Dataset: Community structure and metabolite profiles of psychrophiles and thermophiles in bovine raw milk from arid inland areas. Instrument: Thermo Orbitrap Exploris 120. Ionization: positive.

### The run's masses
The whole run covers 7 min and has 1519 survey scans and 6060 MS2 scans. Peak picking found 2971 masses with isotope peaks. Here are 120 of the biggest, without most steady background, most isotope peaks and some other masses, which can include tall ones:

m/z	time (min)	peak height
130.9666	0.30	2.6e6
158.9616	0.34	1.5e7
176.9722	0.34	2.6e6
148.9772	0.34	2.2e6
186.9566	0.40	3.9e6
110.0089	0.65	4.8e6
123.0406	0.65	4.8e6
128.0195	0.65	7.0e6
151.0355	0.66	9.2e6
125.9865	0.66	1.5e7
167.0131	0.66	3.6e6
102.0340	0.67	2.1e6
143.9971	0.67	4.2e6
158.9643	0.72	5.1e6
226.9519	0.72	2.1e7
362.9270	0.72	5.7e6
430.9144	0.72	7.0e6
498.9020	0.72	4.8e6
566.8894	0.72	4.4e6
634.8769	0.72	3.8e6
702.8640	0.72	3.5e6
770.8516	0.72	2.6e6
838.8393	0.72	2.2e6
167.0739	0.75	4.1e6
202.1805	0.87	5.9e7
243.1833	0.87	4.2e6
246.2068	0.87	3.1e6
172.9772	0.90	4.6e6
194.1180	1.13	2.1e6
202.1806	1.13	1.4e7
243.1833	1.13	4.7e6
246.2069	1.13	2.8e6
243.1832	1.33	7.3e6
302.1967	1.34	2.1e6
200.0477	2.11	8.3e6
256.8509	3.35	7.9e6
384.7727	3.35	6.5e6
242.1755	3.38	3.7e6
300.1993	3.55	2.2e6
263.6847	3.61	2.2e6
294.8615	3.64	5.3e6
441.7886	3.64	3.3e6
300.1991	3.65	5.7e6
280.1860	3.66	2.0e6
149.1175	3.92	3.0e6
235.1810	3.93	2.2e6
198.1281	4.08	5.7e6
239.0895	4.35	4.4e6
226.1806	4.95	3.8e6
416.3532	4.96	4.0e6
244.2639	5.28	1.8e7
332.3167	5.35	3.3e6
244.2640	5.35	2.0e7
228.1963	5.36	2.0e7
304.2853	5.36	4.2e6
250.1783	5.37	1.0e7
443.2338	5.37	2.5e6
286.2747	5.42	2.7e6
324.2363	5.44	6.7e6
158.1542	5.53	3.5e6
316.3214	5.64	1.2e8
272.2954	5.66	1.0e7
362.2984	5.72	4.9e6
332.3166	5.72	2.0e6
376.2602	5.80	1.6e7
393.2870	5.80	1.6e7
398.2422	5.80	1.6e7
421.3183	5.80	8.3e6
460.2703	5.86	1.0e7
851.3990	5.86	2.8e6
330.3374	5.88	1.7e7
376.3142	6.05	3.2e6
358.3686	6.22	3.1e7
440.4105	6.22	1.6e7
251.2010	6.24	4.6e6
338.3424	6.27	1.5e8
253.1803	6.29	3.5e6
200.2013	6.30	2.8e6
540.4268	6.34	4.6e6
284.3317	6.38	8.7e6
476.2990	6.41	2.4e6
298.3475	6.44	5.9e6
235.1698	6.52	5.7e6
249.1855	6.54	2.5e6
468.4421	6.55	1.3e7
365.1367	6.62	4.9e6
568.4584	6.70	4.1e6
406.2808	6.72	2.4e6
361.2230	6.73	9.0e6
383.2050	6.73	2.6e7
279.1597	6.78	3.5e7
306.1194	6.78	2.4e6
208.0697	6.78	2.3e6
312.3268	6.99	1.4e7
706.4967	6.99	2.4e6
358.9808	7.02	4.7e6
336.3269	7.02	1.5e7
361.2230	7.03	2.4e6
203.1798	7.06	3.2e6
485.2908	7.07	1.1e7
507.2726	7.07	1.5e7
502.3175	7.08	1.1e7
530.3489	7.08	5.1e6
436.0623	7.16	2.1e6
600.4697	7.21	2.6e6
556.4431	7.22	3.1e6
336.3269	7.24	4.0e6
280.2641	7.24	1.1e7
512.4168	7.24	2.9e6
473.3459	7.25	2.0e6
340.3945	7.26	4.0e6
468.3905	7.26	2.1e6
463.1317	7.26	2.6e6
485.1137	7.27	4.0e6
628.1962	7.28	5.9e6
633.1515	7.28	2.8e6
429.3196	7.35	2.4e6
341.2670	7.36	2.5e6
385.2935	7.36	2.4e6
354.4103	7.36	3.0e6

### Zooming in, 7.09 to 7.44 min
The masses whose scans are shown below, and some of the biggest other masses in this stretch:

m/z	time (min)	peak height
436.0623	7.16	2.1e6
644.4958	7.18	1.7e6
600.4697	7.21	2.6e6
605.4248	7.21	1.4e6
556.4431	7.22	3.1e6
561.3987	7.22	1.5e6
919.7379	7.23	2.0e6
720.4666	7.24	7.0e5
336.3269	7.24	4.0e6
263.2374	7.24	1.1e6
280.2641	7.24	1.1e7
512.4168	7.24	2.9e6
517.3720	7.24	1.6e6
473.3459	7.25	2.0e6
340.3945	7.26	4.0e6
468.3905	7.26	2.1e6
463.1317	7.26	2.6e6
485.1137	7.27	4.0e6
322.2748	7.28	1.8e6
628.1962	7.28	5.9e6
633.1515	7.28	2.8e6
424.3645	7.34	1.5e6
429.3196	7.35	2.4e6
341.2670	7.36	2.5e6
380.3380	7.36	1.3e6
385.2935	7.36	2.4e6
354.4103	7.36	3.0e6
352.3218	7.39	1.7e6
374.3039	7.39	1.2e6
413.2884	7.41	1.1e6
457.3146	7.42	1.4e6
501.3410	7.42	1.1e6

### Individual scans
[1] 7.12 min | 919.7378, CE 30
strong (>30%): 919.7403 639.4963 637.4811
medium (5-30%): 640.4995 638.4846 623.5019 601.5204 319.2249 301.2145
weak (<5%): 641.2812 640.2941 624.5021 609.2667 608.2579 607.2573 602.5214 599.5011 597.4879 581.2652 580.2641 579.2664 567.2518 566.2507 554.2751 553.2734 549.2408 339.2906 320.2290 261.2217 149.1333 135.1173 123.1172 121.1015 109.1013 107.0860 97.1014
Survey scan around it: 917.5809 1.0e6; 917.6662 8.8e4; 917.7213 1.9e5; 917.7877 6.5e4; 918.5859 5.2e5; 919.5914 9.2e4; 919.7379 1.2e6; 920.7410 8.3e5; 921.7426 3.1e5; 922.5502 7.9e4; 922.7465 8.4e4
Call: Ion formula probably C57H100NaO7+.
Peak formulas, by exact mass:
m/z 97.1014 C7H13+
m/z 107.0860 C8H11+
m/z 109.1013 C8H13+
m/z 121.1015 C9H13+
m/z 123.1172 C9H15+
m/z 135.1173 C10H15+
m/z 149.1333 C11H17+
m/z 261.2217 C18H29O+
m/z 301.2145 C18H30NaO2+
m/z 319.2249 C18H32NaO3+
m/z 339.2906 C21H39O3+
m/z 599.5011 C37H68NaO4+
m/z 601.5204 C39H69O4+
m/z 623.5019 C39H68NaO4+
m/z 637.4811 C39H66NaO5+
m/z 639.4963 C39H68NaO5+
m/z 919.7403 C57H100NaO7+ (precursor)

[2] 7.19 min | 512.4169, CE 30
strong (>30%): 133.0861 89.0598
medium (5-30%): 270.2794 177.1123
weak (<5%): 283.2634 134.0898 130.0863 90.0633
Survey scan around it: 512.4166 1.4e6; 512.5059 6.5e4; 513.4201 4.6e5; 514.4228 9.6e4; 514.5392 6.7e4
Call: Tentatively Dodecylheptaglycol, CCCCCCCCCCCCOCCOCCOCCOCCOCCOCCOCCO or a related isomer (C26H54O8, [M+NH4]+). (p = 0.67).
Peak formulas, by exact mass:
m/z 89.0598 C4H9O2+
m/z 133.0861 C6H13O3+
m/z 177.1123 C8H17O4+
m/z 270.2794 C17H36NO+

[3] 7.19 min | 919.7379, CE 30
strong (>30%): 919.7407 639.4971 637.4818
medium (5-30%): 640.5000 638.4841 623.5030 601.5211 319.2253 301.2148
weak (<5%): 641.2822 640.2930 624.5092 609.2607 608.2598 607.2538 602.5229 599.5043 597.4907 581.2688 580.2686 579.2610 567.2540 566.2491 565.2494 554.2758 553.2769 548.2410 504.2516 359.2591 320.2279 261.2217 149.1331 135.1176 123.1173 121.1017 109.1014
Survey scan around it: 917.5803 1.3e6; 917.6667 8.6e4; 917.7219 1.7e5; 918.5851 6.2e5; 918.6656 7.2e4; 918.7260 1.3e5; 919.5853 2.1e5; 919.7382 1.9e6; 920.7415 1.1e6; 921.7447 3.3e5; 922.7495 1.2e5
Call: Ion formula probably C57H100NaO7+.
Peak formulas, by exact mass:
m/z 109.1014 C8H13+
m/z 121.1017 C9H13+
m/z 123.1173 C9H15+
m/z 135.1176 C10H15+
m/z 261.2217 C18H29O+
m/z 301.2148 C18H30NaO2+
m/z 319.2253 C18H32NaO3+
m/z 599.5043 C39H67O4+
m/z 601.5211 C39H69O4+
m/z 637.4818 C39H66NaO5+
m/z 639.4971 C39H68NaO5+
m/z 919.7407 C57H100NaO7+ (precursor)

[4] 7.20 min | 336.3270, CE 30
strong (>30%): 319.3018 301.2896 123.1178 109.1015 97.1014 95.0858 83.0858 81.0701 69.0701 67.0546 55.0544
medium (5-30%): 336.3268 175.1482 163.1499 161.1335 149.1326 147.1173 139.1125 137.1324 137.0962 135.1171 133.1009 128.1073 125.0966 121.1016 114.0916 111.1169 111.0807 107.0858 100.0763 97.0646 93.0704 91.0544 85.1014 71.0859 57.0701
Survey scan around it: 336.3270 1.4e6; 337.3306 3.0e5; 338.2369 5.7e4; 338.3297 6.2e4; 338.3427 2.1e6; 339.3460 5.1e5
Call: A weak lead: FA 22:2 amide, C22H41NO, [M+H]+. (p = 0.61).
Peak formulas, by exact mass:
m/z 55.0544 C4H7+
m/z 57.0701 C4H9+
m/z 67.0546 C5H7+
m/z 69.0701 C5H9+
m/z 71.0859 C5H11+
m/z 81.0701 C6H9+
m/z 83.0858 C6H11+
m/z 85.1014 C6H13+
m/z 91.0544 C7H7+
m/z 93.0704 C7H9+
m/z 95.0858 C7H11+
m/z 97.0646 C6H9O+
m/z 97.1014 C7H13+
m/z 100.0763 C5H10NO+
m/z 107.0858 C8H11+
m/z 109.1015 C8H13+
m/z 111.0807 C7H11O+
m/z 111.1169 C8H15+
m/z 114.0916 C6H12NO+
m/z 121.1016 C9H13+
m/z 123.1178 C9H15+
m/z 125.0966 C8H13O+
m/z 128.1073 C7H14NO+
m/z 133.1009 C10H13+
m/z 135.1171 C10H15+
m/z 137.0962 C9H13O+ (C13H29N lost)
m/z 137.1324 C10H17+ (C12H25NO lost)
m/z 139.1125 C9H15O+ (C13H27N lost)
m/z 147.1173 C11H15+
m/z 149.1326 C11H17+ (C11H25NO lost)
m/z 161.1335 C12H17+
m/z 175.1482 C13H19+
m/z 301.2896 C22H37+ (H2O + NH3 lost)
m/z 336.3268 C22H42NO+ (precursor)

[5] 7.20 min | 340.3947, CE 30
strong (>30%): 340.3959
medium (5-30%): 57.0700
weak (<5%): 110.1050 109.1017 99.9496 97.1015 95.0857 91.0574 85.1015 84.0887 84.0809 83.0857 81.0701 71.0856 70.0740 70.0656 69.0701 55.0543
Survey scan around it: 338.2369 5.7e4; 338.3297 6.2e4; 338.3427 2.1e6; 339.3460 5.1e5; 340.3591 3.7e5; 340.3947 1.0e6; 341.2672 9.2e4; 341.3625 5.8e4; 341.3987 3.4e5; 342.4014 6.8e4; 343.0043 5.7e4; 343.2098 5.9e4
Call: The ion is C23H50N+. A better scan would help confirm this. (p = 0.93).
Peak formulas, by exact mass:
m/z 55.0543 C4H7+
m/z 57.0700 C4H9+
m/z 69.0701 C5H9+
m/z 71.0856 C5H11+
m/z 83.0857 C6H11+
m/z 85.1015 C6H13+
m/z 97.1015 C7H13+
m/z 340.3959 C23H50N+ (precursor)

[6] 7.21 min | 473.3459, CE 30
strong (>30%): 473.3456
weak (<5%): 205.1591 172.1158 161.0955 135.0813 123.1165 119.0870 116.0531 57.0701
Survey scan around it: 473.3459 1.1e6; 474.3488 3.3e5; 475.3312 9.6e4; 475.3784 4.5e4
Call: Likely formula C24H50O7 ([M+Na]+, ion C24H50NaO7+). This ion alone may not settle the call. (p = 0.72).
Peak formulas, by exact mass:
m/z 57.0701 C4H9+
m/z 123.1165 C9H15+
m/z 135.0813 C9H11O+
m/z 161.0955 C11H13O+
m/z 205.1591 C14H21O+
m/z 473.3456 C24H50NaO7+ (precursor)

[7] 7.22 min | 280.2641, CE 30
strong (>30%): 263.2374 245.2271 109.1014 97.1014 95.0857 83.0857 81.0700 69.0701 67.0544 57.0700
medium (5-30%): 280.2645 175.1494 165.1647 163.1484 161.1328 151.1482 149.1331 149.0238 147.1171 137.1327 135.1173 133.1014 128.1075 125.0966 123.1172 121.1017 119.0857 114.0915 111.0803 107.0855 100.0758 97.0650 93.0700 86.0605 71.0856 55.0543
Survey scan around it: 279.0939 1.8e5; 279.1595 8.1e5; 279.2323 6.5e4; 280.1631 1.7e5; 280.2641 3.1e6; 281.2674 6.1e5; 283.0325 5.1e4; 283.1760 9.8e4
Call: The ion is C18H34NO+. (p = 1.00). Likely class: Fatty Acyls.
Peak formulas, by exact mass:
m/z 55.0543 C4H7+
m/z 57.0700 C4H9+
m/z 67.0544 C5H7+
m/z 69.0701 C5H9+
m/z 71.0856 C5H11+
m/z 81.0700 C6H9+ (C12H25NO lost)
m/z 83.0857 C6H11+ (C12H23NO lost)
m/z 86.0605 C4H8NO+ (C14H26 lost)
m/z 93.0700 C7H9+ (C11H25NO lost)
m/z 95.0857 C7H11+ (C11H23NO lost)
m/z 97.0650 C6H9O+ (C12H25N lost)
m/z 97.1014 C7H13+ (C11H21NO lost)
m/z 100.0758 C5H10NO+ (C13H24 lost)
m/z 107.0855 C8H11+ (C10H23NO lost)
m/z 109.1014 C8H13+ (C10H21NO lost)
m/z 111.0803 C7H11O+ (C11H23N lost)
m/z 114.0915 C6H12NO+ (C12H22 lost)
m/z 119.0857 C9H11+
m/z 121.1017 C9H13+ (C9H21NO lost)
m/z 123.1172 C9H15+ (C9H19NO lost)
m/z 125.0966 C8H13O+ (C10H21N lost)
m/z 128.1075 C7H14NO+ (C11H20 lost)
m/z 133.1014 C10H13+
m/z 135.1173 C10H15+ (C8H19NO lost)
m/z 137.1327 C10H17+ (C8H17NO lost)
m/z 147.1171 C11H15+
m/z 149.1331 C11H17+ (C7H17NO lost)
m/z 151.1482 C11H19+ (C7H15NO lost)
m/z 163.1484 C12H19+ (C6H15NO lost)
m/z 165.1647 C12H21+ (C6H13NO lost)
m/z 245.2271 C18H29+ (H2O + NH3 lost)
m/z 263.2374 C18H31O+ (NH3 lost)
m/z 280.2645 C18H34NO+ (precursor)

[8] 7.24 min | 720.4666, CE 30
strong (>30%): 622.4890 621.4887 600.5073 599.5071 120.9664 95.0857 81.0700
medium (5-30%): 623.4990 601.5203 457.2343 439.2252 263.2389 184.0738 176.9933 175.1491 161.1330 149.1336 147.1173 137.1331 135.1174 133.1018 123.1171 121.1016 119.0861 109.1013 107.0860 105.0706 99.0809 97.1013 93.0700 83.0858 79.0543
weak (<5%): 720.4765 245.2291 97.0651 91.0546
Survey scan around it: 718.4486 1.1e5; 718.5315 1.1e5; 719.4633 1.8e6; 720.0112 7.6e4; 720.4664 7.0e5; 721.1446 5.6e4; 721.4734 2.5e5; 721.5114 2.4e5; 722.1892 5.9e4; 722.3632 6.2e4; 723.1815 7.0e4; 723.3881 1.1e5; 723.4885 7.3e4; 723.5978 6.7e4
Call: Ion formula probably C39H69NaO8P+. What was isolated is the M+1 isotope of that ion.

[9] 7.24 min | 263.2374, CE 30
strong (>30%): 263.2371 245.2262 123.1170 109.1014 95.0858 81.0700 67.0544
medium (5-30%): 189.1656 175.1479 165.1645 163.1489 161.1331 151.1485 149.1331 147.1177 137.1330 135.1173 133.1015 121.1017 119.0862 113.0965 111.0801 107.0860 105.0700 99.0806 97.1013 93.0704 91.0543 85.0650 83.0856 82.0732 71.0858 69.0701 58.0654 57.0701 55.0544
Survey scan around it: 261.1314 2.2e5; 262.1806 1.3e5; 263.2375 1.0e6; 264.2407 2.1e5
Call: Appears at about the same time as scan 7, whose fragments include this mass, so it may be a piece broken off in the ion source. Without that clue: The ion is C18H31O+. (p = 1.00).
Peak formulas, by exact mass:
m/z 55.0544 C4H7+
m/z 57.0701 C4H9+
m/z 67.0544 C5H7+ (C13H24O lost)
m/z 69.0701 C5H9+ (C13H22O lost)
m/z 71.0858 C5H11+ (C13H20O lost)
m/z 81.0700 C6H9+ (C12H22O lost)
m/z 83.0856 C6H11+ (C12H20O lost)
m/z 85.0650 C5H9O+ (C13H22 lost)
m/z 91.0543 C7H7+ (C11H24O lost)
m/z 93.0704 C7H9+ (C11H22O lost)
m/z 95.0858 C7H11+ (C11H20O lost)
m/z 97.1013 C7H13+ (C11H18O lost)
m/z 99.0806 C6H11O+ (C12H20 lost)
m/z 105.0700 C8H9+ (C10H22O lost)
m/z 107.0860 C8H11+ (C10H20O lost)
m/z 109.1014 C8H13+ (C10H18O lost)
m/z 111.0801 C7H11O+ (C11H20 lost)
m/z 113.0965 C7H13O+ (C11H18 lost)
m/z 119.0862 C9H11+ (C9H20O lost)
m/z 121.1017 C9H13+ (C9H18O lost)
m/z 123.1170 C9H15+ (C9H16O lost)
m/z 133.1015 C10H13+ (C8H18O lost)
m/z 135.1173 C10H15+ (C8H16O lost)
m/z 137.1330 C10H17+ (C8H14O lost)
m/z 147.1177 C11H15+ (C7H16O lost)
m/z 149.1331 C11H17+ (C7H14O lost)
m/z 151.1485 C11H19+ (C7H12O lost)
m/z 161.1331 C12H17+ (C6H14O lost)
m/z 163.1489 C12H19+ (C6H12O lost)
m/z 165.1645 C12H21+ (C6H10O lost)
m/z 175.1479 C13H19+ (C5H12O lost)
m/z 245.2262 C18H29+ (H2O lost)
m/z 263.2371 C18H31O+ (precursor)

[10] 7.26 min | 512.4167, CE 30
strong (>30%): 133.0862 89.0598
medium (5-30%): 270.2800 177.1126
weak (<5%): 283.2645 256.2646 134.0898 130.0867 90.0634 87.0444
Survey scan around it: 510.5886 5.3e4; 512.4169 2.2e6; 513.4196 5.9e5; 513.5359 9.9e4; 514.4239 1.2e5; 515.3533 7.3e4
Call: Tentatively Dodecylheptaglycol, CCCCCCCCCCCCOCCOCCOCCOCCOCCOCCOCCO or a related isomer (C26H54O8, [M+NH4]+). (p = 0.67). Likely class: Organooxygen compounds.
Peak formulas, by exact mass:
m/z 89.0598 C4H9O2+
m/z 133.0862 C6H13O3+
m/z 177.1126 C8H17O4+
m/z 270.2800 C17H36NO+

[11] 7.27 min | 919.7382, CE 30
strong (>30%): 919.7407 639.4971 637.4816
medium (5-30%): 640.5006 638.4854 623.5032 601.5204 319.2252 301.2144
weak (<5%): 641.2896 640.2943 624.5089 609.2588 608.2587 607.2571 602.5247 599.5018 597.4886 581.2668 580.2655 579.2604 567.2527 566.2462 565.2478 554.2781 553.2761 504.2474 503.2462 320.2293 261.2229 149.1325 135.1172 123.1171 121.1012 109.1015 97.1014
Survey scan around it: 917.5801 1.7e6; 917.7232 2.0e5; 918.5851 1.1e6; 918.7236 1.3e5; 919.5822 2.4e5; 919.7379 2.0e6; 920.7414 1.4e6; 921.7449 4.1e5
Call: Ion formula probably C57H100NaO7+.
Peak formulas, by exact mass:
m/z 97.1014 C7H13+
m/z 109.1015 C8H13+
m/z 121.1012 C9H13+
m/z 123.1171 C9H15+
m/z 135.1172 C10H15+
m/z 149.1325 C11H17+
m/z 301.2144 C18H30NaO2+
m/z 319.2252 C18H32NaO3+
m/z 597.4886 C39H65O4+
m/z 599.5018 C37H68NaO4+
m/z 601.5204 C39H69O4+
m/z 637.4816 C39H66NaO5+
m/z 639.4971 C39H68NaO5+
m/z 919.7407 C57H100NaO7+ (precursor)

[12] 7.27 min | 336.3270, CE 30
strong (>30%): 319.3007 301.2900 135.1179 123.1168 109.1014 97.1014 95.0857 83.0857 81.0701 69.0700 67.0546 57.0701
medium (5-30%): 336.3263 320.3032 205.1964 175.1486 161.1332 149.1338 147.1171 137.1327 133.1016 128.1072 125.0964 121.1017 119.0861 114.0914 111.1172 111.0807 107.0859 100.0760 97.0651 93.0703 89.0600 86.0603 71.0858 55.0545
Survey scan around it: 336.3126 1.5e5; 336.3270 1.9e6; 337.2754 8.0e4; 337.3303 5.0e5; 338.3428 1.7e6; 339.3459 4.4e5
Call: A weak lead: FA 22:2 amide, C22H41NO, [M+H]+. (p = 0.61).
Peak formulas, by exact mass:
m/z 55.0545 C4H7+
m/z 57.0701 C4H9+
m/z 67.0546 C5H7+
m/z 69.0700 C5H9+
m/z 71.0858 C5H11+
m/z 81.0701 C6H9+
m/z 83.0857 C6H11+
m/z 86.0603 C4H8NO+
m/z 93.0703 C7H9+
m/z 95.0857 C7H11+
m/z 97.0651 C6H9O+
m/z 97.1014 C7H13+
m/z 100.0760 C5H10NO+
m/z 107.0859 C8H11+
m/z 109.1014 C8H13+
m/z 111.0807 C7H11O+
m/z 111.1172 C8H15+
m/z 114.0914 C6H12NO+
m/z 119.0861 C9H11+
m/z 121.1017 C9H13+
m/z 123.1168 C9H15+
m/z 125.0964 C8H13O+
m/z 128.1072 C7H14NO+
m/z 133.1016 C10H13+
m/z 135.1179 C10H15+
m/z 137.1327 C10H17+ (C12H25NO lost)
m/z 147.1171 C11H15+
m/z 161.1332 C12H17+
m/z 175.1486 C13H19+
m/z 205.1964 C15H25+ (C7H17NO lost)
m/z 301.2900 C22H37+ (H2O + NH3 lost)
m/z 319.3007 C22H39O+ (NH3 lost)
m/z 336.3263 C22H42NO+ (precursor)

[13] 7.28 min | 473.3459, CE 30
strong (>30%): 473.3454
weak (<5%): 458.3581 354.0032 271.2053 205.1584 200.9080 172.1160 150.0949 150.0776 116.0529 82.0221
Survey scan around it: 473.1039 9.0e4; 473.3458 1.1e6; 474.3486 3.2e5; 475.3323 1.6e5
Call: The ion is C24H50NaO7+. This ion alone may not settle the call.

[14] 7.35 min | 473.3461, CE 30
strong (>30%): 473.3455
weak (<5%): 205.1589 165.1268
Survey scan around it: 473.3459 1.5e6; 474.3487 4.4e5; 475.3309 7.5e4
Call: Tentatively Hexaethylene glycol monododecyl ether, CCCCCCCCCCCCOCCOCCOCCOCCOCCOCCO or a related isomer (C24H50O7, [M+Na]+). (p = 0.52). Likely class: Organooxygen compounds. This ion alone may not settle the call.
Peak formulas, by exact mass:
m/z 165.1268 C11H17O+
m/z 205.1589 C14H21O+
m/z 473.3455 C24H50NaO7+ (precursor)

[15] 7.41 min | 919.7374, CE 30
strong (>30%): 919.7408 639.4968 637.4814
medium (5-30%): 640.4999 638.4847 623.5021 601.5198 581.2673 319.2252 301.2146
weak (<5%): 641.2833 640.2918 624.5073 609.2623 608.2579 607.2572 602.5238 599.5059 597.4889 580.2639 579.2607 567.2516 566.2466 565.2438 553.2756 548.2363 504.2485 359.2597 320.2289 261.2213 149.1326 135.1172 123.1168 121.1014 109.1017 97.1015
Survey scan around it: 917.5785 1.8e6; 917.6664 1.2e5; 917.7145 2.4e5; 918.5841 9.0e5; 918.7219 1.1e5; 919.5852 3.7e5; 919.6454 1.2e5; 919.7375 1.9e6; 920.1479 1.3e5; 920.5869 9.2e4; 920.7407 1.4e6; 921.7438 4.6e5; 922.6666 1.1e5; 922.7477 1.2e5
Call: Ion formula probably C57H100NaO7+.
Peak formulas, by exact mass:
m/z 97.1015 C7H13+
m/z 109.1017 C8H13+
m/z 121.1014 C9H13+
m/z 123.1168 C9H15+
m/z 135.1172 C10H15+
m/z 301.2146 C18H30NaO2+
m/z 319.2252 C18H32NaO3+
m/z 597.4889 C39H65O4+
m/z 599.5059 C39H67O4+
m/z 601.5198 C39H69O4+
m/z 623.5021 C39H68NaO4+
m/z 637.4814 C39H66NaO5+
m/z 639.4968 C39H68NaO5+
m/z 919.7408 C57H100NaO7+ (precursor)

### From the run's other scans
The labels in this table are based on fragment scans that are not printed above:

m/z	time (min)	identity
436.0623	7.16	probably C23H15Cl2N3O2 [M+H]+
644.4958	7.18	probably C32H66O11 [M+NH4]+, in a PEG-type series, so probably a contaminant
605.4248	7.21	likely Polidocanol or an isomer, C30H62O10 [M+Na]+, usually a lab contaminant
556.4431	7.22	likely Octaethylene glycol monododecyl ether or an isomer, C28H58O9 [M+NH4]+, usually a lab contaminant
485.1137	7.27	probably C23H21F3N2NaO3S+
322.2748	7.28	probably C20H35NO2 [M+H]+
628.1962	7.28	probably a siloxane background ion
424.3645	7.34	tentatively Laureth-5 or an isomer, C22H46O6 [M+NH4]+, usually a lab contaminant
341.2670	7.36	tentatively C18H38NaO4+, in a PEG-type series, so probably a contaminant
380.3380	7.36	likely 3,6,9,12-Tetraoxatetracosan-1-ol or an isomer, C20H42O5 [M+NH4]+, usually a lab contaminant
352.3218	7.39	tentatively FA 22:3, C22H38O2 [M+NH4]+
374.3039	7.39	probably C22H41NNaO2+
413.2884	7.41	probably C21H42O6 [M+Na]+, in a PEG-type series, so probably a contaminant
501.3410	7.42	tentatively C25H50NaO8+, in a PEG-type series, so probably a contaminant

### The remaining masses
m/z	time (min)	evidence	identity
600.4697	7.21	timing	probably [M+NH4]+ of the molecule that gives 605.4248 (likely Polidocanol or an isomer), usually a lab contaminant
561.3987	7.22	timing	probably [M+Na]+ of the molecule that gives 556.4431 (likely Octaethylene glycol monododecyl ether or an isomer), usually a lab contaminant
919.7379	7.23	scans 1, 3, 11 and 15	tentatively C57H100NaO7+
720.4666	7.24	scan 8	perhaps an isotope peak of C39H69NaO8P+
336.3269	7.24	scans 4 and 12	tentatively FA 22:2 amide, C22H41NO [M+H]+, usually a lab contaminant
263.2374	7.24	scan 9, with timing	C18H31O+, probably an in-source fragment of the molecule that gives 280.2641 (C18H34NO+)
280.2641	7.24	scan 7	C18H34NO+
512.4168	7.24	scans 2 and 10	tentatively Dodecylheptaglycol or an isomer, C26H54O8 [M+NH4]+, usually a lab contaminant
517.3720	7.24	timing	probably [M+Na]+ of the molecule that gives 512.4168 (tentatively Dodecylheptaglycol or an isomer), usually a lab contaminant
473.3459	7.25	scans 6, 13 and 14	tentatively Hexaethylene glycol monododecyl ether or an isomer, C24H50O7 [M+Na]+, usually a lab contaminant
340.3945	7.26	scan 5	probably C23H50N+
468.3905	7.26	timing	probably [M+NH4]+ of the molecule that gives 473.3459 (tentatively Hexaethylene glycol monododecyl ether or an isomer), usually a lab contaminant
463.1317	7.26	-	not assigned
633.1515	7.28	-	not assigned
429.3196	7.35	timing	probably [M+Na]+ of the molecule that gives 424.3645 (tentatively Laureth-5 or an isomer), usually a lab contaminant
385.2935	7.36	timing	probably [M+Na]+ of the molecule that gives 380.3380 (likely 3,6,9,12-Tetraoxatetracosan-1-ol or an isomer), usually a lab contaminant
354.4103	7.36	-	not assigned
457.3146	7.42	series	likely an ethoxylated polymer, in a series 44.026 Da apart in neutral mass

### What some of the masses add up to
- At 7.21 min, 2 masses probably come from one molecule, likely Polidocanol or an isomer (C30H62O10), usually a lab contaminant: 605.4248 [M+Na]+ and 600.4697 [M+NH4]+.
- At 7.22 min, 2 masses probably come from one molecule, likely Octaethylene glycol monododecyl ether or an isomer (C28H58O9), usually a lab contaminant: 556.4431 [M+NH4]+ and 561.3987 [M+Na]+.
- At 7.24 min, 2 masses probably come from one molecule, tentatively Dodecylheptaglycol or an isomer (C26H54O8), usually a lab contaminant: 512.4168 [M+NH4]+ and 517.3720 [M+Na]+.
- At 7.25 min, 2 masses probably come from one molecule, tentatively Hexaethylene glycol monododecyl ether or an isomer (C24H50O7), usually a lab contaminant: 473.3459 [M+Na]+ and 468.3905 [M+NH4]+.
- At 7.34 min, 2 masses probably come from one molecule, tentatively Laureth-5 or an isomer (C22H46O6), usually a lab contaminant: 424.3645 [M+NH4]+ and 429.3196 [M+Na]+.
- At 7.36 min, 2 masses probably come from one molecule, likely 3,6,9,12-Tetraoxatetracosan-1-ol or an isomer (C20H42O5), usually a lab contaminant: 380.3380 [M+NH4]+ and 385.2935 [M+Na]+.